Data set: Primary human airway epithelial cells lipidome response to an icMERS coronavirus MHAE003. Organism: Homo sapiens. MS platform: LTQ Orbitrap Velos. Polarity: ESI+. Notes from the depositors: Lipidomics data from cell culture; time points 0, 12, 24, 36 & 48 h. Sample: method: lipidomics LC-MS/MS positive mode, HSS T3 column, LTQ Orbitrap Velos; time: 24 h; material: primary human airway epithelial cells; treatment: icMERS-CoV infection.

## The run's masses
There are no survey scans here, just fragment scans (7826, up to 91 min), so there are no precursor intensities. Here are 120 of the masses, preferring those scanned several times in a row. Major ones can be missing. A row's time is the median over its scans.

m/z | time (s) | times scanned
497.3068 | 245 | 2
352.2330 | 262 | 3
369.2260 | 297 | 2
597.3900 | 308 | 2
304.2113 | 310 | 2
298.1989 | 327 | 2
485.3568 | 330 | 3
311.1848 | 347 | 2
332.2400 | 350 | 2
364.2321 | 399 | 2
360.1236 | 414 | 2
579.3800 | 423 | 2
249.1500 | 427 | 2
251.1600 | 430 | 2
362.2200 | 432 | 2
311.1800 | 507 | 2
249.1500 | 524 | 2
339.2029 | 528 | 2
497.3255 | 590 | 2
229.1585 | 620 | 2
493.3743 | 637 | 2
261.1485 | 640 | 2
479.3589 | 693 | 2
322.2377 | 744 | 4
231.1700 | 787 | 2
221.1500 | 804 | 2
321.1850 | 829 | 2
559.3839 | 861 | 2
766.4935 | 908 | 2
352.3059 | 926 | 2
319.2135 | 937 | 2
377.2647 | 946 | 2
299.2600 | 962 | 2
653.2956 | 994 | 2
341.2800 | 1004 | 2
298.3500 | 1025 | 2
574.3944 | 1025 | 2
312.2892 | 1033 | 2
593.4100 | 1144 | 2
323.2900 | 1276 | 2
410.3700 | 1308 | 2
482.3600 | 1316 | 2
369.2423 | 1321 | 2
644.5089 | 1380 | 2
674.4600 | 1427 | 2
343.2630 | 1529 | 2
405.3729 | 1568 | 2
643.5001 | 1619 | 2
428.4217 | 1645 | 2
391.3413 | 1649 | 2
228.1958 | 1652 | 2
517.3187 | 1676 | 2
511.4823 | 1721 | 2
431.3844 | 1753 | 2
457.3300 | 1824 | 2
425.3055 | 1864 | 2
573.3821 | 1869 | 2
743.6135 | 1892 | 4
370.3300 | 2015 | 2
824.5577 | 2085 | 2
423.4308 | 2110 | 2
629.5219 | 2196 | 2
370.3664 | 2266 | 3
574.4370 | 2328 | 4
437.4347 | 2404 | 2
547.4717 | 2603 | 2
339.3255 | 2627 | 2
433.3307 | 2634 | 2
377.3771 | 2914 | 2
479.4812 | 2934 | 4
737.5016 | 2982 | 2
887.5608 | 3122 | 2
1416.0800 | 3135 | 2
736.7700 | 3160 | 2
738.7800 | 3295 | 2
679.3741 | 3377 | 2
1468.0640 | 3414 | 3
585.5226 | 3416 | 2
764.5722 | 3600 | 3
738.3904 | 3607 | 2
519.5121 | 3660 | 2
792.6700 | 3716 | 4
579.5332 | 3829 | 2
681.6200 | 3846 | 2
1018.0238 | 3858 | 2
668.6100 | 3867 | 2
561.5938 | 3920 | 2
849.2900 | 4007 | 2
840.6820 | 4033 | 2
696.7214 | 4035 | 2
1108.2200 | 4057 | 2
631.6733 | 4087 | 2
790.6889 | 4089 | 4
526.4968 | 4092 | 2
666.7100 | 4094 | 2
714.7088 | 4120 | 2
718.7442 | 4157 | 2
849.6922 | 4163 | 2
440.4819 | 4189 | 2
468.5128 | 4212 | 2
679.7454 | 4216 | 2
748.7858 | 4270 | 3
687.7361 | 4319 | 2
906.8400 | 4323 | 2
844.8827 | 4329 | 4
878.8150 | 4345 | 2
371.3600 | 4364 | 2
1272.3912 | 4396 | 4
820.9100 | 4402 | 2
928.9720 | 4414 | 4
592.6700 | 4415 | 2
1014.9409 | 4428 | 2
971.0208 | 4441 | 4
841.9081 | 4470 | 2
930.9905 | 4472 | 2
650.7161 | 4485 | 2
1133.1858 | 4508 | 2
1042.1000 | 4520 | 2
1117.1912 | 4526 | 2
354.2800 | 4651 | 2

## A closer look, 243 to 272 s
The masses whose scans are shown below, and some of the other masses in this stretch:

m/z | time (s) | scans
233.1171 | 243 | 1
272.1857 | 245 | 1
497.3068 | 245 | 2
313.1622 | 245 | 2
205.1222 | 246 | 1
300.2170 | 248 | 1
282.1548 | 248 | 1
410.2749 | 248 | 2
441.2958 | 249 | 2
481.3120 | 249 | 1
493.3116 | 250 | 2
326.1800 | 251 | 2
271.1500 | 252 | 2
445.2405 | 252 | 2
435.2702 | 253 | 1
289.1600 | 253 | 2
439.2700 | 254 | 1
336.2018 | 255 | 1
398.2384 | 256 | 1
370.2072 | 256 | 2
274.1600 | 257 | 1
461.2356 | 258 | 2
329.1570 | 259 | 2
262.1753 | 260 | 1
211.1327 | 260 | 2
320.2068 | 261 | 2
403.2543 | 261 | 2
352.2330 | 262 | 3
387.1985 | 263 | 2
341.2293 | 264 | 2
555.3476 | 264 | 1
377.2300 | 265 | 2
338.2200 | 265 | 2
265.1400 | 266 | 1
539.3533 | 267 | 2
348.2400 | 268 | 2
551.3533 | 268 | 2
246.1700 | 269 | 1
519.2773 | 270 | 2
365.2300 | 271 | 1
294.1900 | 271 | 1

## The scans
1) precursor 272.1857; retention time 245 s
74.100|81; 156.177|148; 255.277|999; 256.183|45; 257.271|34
Ion formula probably C14H26NO4+. Another ion of the same compound would help confirm this. Much of the strong signal is not assigned to this ion.

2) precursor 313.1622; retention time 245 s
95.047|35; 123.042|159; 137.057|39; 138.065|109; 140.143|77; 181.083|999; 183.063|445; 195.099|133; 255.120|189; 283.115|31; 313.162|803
Ion C14H26NaO6+, likely [M+Na]+ of C14H26O6; structure open. Estimated probability 0.88.
Fragment ions: 313.162 = precursor | 255.120 = C11H20NaO5+ (loss of C3H6O) | 195.099 = C9H16NaO3+ | 183.063 = C7H12NaO4+ | 181.083 = C8H14NaO3+ | 123.042 = C5H8NaO2+

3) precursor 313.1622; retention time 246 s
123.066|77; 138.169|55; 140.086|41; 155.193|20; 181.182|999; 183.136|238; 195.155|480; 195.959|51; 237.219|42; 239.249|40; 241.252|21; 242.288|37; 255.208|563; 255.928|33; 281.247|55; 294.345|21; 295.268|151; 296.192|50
Ion formula probably C14H26NaO6+. A better scan would help confirm this.

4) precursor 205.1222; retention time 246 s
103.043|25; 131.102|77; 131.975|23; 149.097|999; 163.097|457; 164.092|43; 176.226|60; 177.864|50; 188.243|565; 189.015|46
Ion formula probably C13H17O2+. Possibly formed in the source. Much of the strong signal is not assigned to this ion.

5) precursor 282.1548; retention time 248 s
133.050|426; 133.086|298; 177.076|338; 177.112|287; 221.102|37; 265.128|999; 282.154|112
[M+NH4]+ of C11H20O7; best candidate, uncertain: 1,3,6,9,12,15-hexaoxacycloheptadecan-2-one, O=C1OCCOCCOCCOCCOCCO1. Estimated probability 0.69.
Chance of each structure for C11H20O7 [M+NH4]+: 1,3,6,9,12,15-hexaoxacycloheptadecan-2-one, O=C1OCCOCCOCCOCCOCCO1, p=69% | 1,3,6,9,12,15-hexaoxacycloheptadecan-4-one, O=C1COCCOCCOCCOCCOCO1, p=3% | something else, p=28%
Fragment ions: 282.154 = precursor | 265.128 = C11H21O7+ (loss of NH3) | 177.112 = C8H17O4+ | 177.076 = C7H13O5+ | 133.086 = C6H13O3+ | 133.050 = C5H9O4+

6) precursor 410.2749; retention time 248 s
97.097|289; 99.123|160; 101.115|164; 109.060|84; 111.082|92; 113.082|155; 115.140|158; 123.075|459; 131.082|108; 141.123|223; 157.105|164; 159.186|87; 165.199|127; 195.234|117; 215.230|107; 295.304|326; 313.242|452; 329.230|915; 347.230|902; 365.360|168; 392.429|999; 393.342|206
Ion formula probably C19H40NO8+. A better scan would help confirm this. Much of the strong signal is not assigned to this ion.

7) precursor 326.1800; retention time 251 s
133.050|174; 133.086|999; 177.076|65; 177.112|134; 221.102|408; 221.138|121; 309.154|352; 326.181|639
[M+NH4]+ of C13H24O8; best candidate, uncertain: 1,3,6,9,12,15,18-heptaoxacycloicosan-2-one, O=C1OCCOCCOCCOCCOCCOCCO1. Estimated probability 0.70.
Chance of each structure for C13H24O8 [M+NH4]+: 1,3,6,9,12,15,18-heptaoxacycloicosan-2-one, O=C1OCCOCCOCCOCCOCCOCCO1, p=70% | 1,4,7,10,13,16-hexaoxacyclooctadecane-2-carboxylic acid, O=C(O)C1COCCOCCOCCOCCOCCO1, p=5% | something else, p=25%
Fragment ions: 326.181 = precursor | 309.154 = C13H25O8+ (loss of NH3) | 221.138 = C10H21O5+ | 221.102 = C9H17O6+ | 177.112 = C8H17O4+ | 177.076 = C7H13O5+ | 133.086 = C6H13O3+ | 133.050 = C5H9O4+

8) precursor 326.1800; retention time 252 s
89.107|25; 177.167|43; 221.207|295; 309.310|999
The ion is C13H28NO8+. A better scan would help confirm this. Much of the strong signal is not assigned to this ion.

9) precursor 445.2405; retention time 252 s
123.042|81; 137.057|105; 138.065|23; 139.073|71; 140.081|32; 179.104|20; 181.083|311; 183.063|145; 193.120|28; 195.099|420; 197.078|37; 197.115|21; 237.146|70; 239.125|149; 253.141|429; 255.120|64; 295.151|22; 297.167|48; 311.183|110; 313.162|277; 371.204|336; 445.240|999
Ion formula probably C20H38NaO9+. Estimated probability 0.69.
Fragment ions: 445.240 = precursor | 371.204 = C17H32NaO7+ (loss of C3H6O2) | 313.162 = C14H26NaO6+ | 311.183 = C15H28NaO5+ | 297.167 = C14H26NaO5+ | 295.151 = C14H24NaO5+ | 255.120 = C11H20NaO5+ | 253.141 = C12H22NaO4+ | 239.125 = C11H20NaO4+ | 237.146 = C12H22NaO3+ | 197.115 = C9H18NaO3+ | 197.078 = C8H14NaO4+ | 195.099 = C9H16NaO3+ | 193.120 = C10H18NaO2+ | 183.063 = C7H12NaO4+ | 181.083 = C8H14NaO3+ | 179.104 = C9H16NaO2+ | 139.073 = C6H12NaO2+ | 137.057 = C6H10NaO2+ | 123.042 = C5H8NaO2+

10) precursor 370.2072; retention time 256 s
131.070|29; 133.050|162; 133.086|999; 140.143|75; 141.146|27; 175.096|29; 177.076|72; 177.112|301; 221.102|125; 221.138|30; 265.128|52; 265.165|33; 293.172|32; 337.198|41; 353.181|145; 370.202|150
Mass differences fit NH3 to 353.181. Candidate ion formulas, none certain: C15H32NO9+, score 0.57. Assuming C15H32NO9+: fragment formulas: 353.181 C15H29O9+, 265.128 C11H21O7+, 221.102 C9H17O6+, 177.112 C8H17O4+, 177.076 C7H13O5+, 133.086 C6H13O3+, 133.050 C5H9O4+.

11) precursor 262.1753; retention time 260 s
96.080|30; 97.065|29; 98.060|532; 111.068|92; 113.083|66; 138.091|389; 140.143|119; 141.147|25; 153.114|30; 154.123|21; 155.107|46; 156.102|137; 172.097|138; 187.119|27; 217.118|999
Mass differences fit C2H7N to 217.118. Candidate ion formulas, none certain: C11H24N3O4+, score 0.33.

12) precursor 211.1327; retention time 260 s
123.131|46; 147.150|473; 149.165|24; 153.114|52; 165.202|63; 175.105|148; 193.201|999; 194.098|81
The ion is C12H19O3+. A better scan would help confirm this. Much of the strong signal is not assigned to this ion.

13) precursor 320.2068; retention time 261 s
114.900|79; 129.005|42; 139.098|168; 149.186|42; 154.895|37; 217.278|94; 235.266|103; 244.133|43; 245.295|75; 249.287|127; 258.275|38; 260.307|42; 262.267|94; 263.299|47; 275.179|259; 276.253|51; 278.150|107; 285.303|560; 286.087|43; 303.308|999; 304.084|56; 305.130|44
The ion is C15H30NO6+. A better scan would help confirm this. Much of the strong signal is not assigned to this ion.

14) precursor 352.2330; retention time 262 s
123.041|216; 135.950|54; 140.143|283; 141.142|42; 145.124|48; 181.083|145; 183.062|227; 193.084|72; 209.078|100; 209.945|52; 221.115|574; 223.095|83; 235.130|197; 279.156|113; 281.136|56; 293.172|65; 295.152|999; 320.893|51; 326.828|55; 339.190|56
The ion is C16H34NO7+. A better scan would help confirm this. Much of the strong signal is not assigned to this ion.

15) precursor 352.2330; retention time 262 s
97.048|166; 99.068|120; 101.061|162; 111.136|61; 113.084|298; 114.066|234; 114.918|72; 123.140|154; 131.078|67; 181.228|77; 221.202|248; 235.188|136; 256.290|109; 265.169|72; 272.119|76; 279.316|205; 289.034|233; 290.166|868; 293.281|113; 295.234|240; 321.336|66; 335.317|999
Ion formula probably C16H34NO7+. A better scan would help confirm this. Much of the strong signal is not assigned to this ion.

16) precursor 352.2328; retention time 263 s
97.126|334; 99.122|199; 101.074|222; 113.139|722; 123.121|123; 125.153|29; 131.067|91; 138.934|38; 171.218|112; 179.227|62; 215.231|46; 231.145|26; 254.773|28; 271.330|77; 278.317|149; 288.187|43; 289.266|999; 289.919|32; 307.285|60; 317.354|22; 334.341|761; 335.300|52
Ion formula probably C16H34NO7+. A better scan would help confirm this. Much of the strong signal is not assigned to this ion.

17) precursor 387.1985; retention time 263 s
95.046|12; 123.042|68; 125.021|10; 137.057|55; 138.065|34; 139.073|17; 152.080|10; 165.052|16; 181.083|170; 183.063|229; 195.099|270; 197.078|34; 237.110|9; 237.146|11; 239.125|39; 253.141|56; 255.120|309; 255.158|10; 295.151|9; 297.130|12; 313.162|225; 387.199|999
Ion C17H32NaO8+, likely [M+Na]+ of C17H32O8; structure open. Estimated probability 0.86.
Fragment ions: 387.199 = precursor | 313.162 = C14H26NaO6+ (loss of C3H6O2) | 255.120 = C11H20NaO5+ | 253.141 = C12H22NaO4+ | 239.125 = C11H20NaO4+ | 197.078 = C8H14NaO4+ | 195.099 = C9H16NaO3+ | 183.063 = C7H12NaO4+ | 181.083 = C8H14NaO3+ | 165.052 = C7H10NaO3+ | 139.073 = C6H12NaO2+ | 137.057 = C6H10NaO2+ | 123.042 = C5H8NaO2+

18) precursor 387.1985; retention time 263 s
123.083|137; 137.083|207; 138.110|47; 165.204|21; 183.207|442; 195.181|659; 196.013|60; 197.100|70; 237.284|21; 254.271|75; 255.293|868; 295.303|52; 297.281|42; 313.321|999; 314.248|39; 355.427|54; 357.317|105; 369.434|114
Ion formula probably C17H32NaO8+. A better scan would help confirm this. Much of the strong signal is not assigned to this ion.

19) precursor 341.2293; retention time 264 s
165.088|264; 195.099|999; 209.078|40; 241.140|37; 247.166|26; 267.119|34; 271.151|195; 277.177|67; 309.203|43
Unassigned.

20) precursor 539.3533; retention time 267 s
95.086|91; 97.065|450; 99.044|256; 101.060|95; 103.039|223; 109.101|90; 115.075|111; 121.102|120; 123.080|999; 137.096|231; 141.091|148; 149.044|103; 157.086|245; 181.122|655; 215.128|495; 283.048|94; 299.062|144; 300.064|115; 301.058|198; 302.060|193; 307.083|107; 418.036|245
Low-mass fragments fit 121.102 C9H13+, 109.101 C8H13+, 103.039 C4H7O3+, 95.086 C7H11+. Candidate ion formulas, none certain: C25H51N2O10+, score 0.10.

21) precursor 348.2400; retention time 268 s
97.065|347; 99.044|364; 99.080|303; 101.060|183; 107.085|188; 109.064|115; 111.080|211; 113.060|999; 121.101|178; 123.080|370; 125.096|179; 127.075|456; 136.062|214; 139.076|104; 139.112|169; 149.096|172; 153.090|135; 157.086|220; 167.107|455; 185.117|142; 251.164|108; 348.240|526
Ion formula probably C17H34NO6+. Estimated probability 0.78.
Fragment ions: 348.240 = precursor | 251.164 = C15H23O3+ | 185.117 = C10H17O3+ | 167.107 = C10H15O2+ | 157.086 = C8H13O3+ | 153.090 = C9H13O2+ | 149.096 = C10H13O+ | 139.112 = C9H15O+ | 139.076 = C8H11O2+ | 127.075 = C7H11O2+ | 125.096 = C8H13O+ | 123.080 = C8H11O+ | 121.101 = C9H13+ | 113.060 = C6H9O2+ | 111.080 = C7H11O+ | 109.064 = C7H9O+ | 107.085 = C8H11+ | 101.060 = C5H9O2+ | 99.080 = C6H11O+ | 99.044 = C5H7O2+ | 97.065 = C6H9O+

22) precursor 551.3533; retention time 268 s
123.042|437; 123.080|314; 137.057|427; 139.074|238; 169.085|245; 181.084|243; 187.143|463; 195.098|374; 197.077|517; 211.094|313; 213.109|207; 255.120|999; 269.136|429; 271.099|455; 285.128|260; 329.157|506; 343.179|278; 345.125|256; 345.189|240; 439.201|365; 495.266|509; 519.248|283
Not annotated.

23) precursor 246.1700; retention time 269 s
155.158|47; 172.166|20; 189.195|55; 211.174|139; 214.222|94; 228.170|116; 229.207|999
Ion formula probably C12H24NO4+. A better scan would help confirm this. Much of the strong signal is not assigned to this ion.

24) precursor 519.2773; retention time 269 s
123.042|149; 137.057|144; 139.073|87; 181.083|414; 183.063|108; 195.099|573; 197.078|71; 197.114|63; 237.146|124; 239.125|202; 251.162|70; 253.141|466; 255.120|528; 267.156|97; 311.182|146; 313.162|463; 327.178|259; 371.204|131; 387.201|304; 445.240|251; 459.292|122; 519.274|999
Candidate ion formulas, none certain: C23H44NaO11+, score 0.17.

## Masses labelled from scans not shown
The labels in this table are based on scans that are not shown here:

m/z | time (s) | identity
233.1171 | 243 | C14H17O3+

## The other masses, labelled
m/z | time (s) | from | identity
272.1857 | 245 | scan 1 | tentatively C14H26NO4+ (the spectrum may be mixed)
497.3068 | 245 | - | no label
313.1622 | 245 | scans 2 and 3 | probably C14H26O6 [M+Na]+
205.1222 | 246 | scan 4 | tentatively C13H17O2+ (the spectrum may be mixed)
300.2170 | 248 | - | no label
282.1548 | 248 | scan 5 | tentatively 1,3,6,9,12,15-hexaoxacycloheptadecan-2-one, C11H20O7 [M+NH4]+, usually a lab contaminant
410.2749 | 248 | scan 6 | tentatively C19H40NO8+ (the spectrum may be mixed)
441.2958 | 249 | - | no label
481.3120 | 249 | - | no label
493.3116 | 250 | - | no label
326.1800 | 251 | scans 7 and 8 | tentatively 1,3,6,9,12,15,18-heptaoxacycloicosan-2-one, C13H24O8 [M+NH4]+, usually a lab contaminant
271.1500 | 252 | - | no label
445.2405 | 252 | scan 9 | tentatively C20H38NaO9+
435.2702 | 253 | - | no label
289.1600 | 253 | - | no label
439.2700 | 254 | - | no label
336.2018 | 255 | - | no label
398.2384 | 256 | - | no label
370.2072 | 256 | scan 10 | no label
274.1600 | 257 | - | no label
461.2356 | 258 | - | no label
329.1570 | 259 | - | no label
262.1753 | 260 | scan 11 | no label
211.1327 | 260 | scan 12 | probably C12H19O3+ (the spectrum may be mixed)
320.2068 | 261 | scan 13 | probably C15H30NO6+ (the spectrum may be mixed)
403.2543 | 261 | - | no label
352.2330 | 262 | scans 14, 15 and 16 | probably C16H34NO7+ (the spectrum may be mixed)
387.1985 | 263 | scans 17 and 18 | probably C17H32O8 [M+Na]+
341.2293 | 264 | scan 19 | no label
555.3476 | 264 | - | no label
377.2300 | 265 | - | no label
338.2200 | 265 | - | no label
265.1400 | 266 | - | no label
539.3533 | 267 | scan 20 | no label
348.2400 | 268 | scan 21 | tentatively C17H34NO6+
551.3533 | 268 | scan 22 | no label
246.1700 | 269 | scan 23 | tentatively C12H24NO4+ (the spectrum may be mixed)
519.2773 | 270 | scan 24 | no label
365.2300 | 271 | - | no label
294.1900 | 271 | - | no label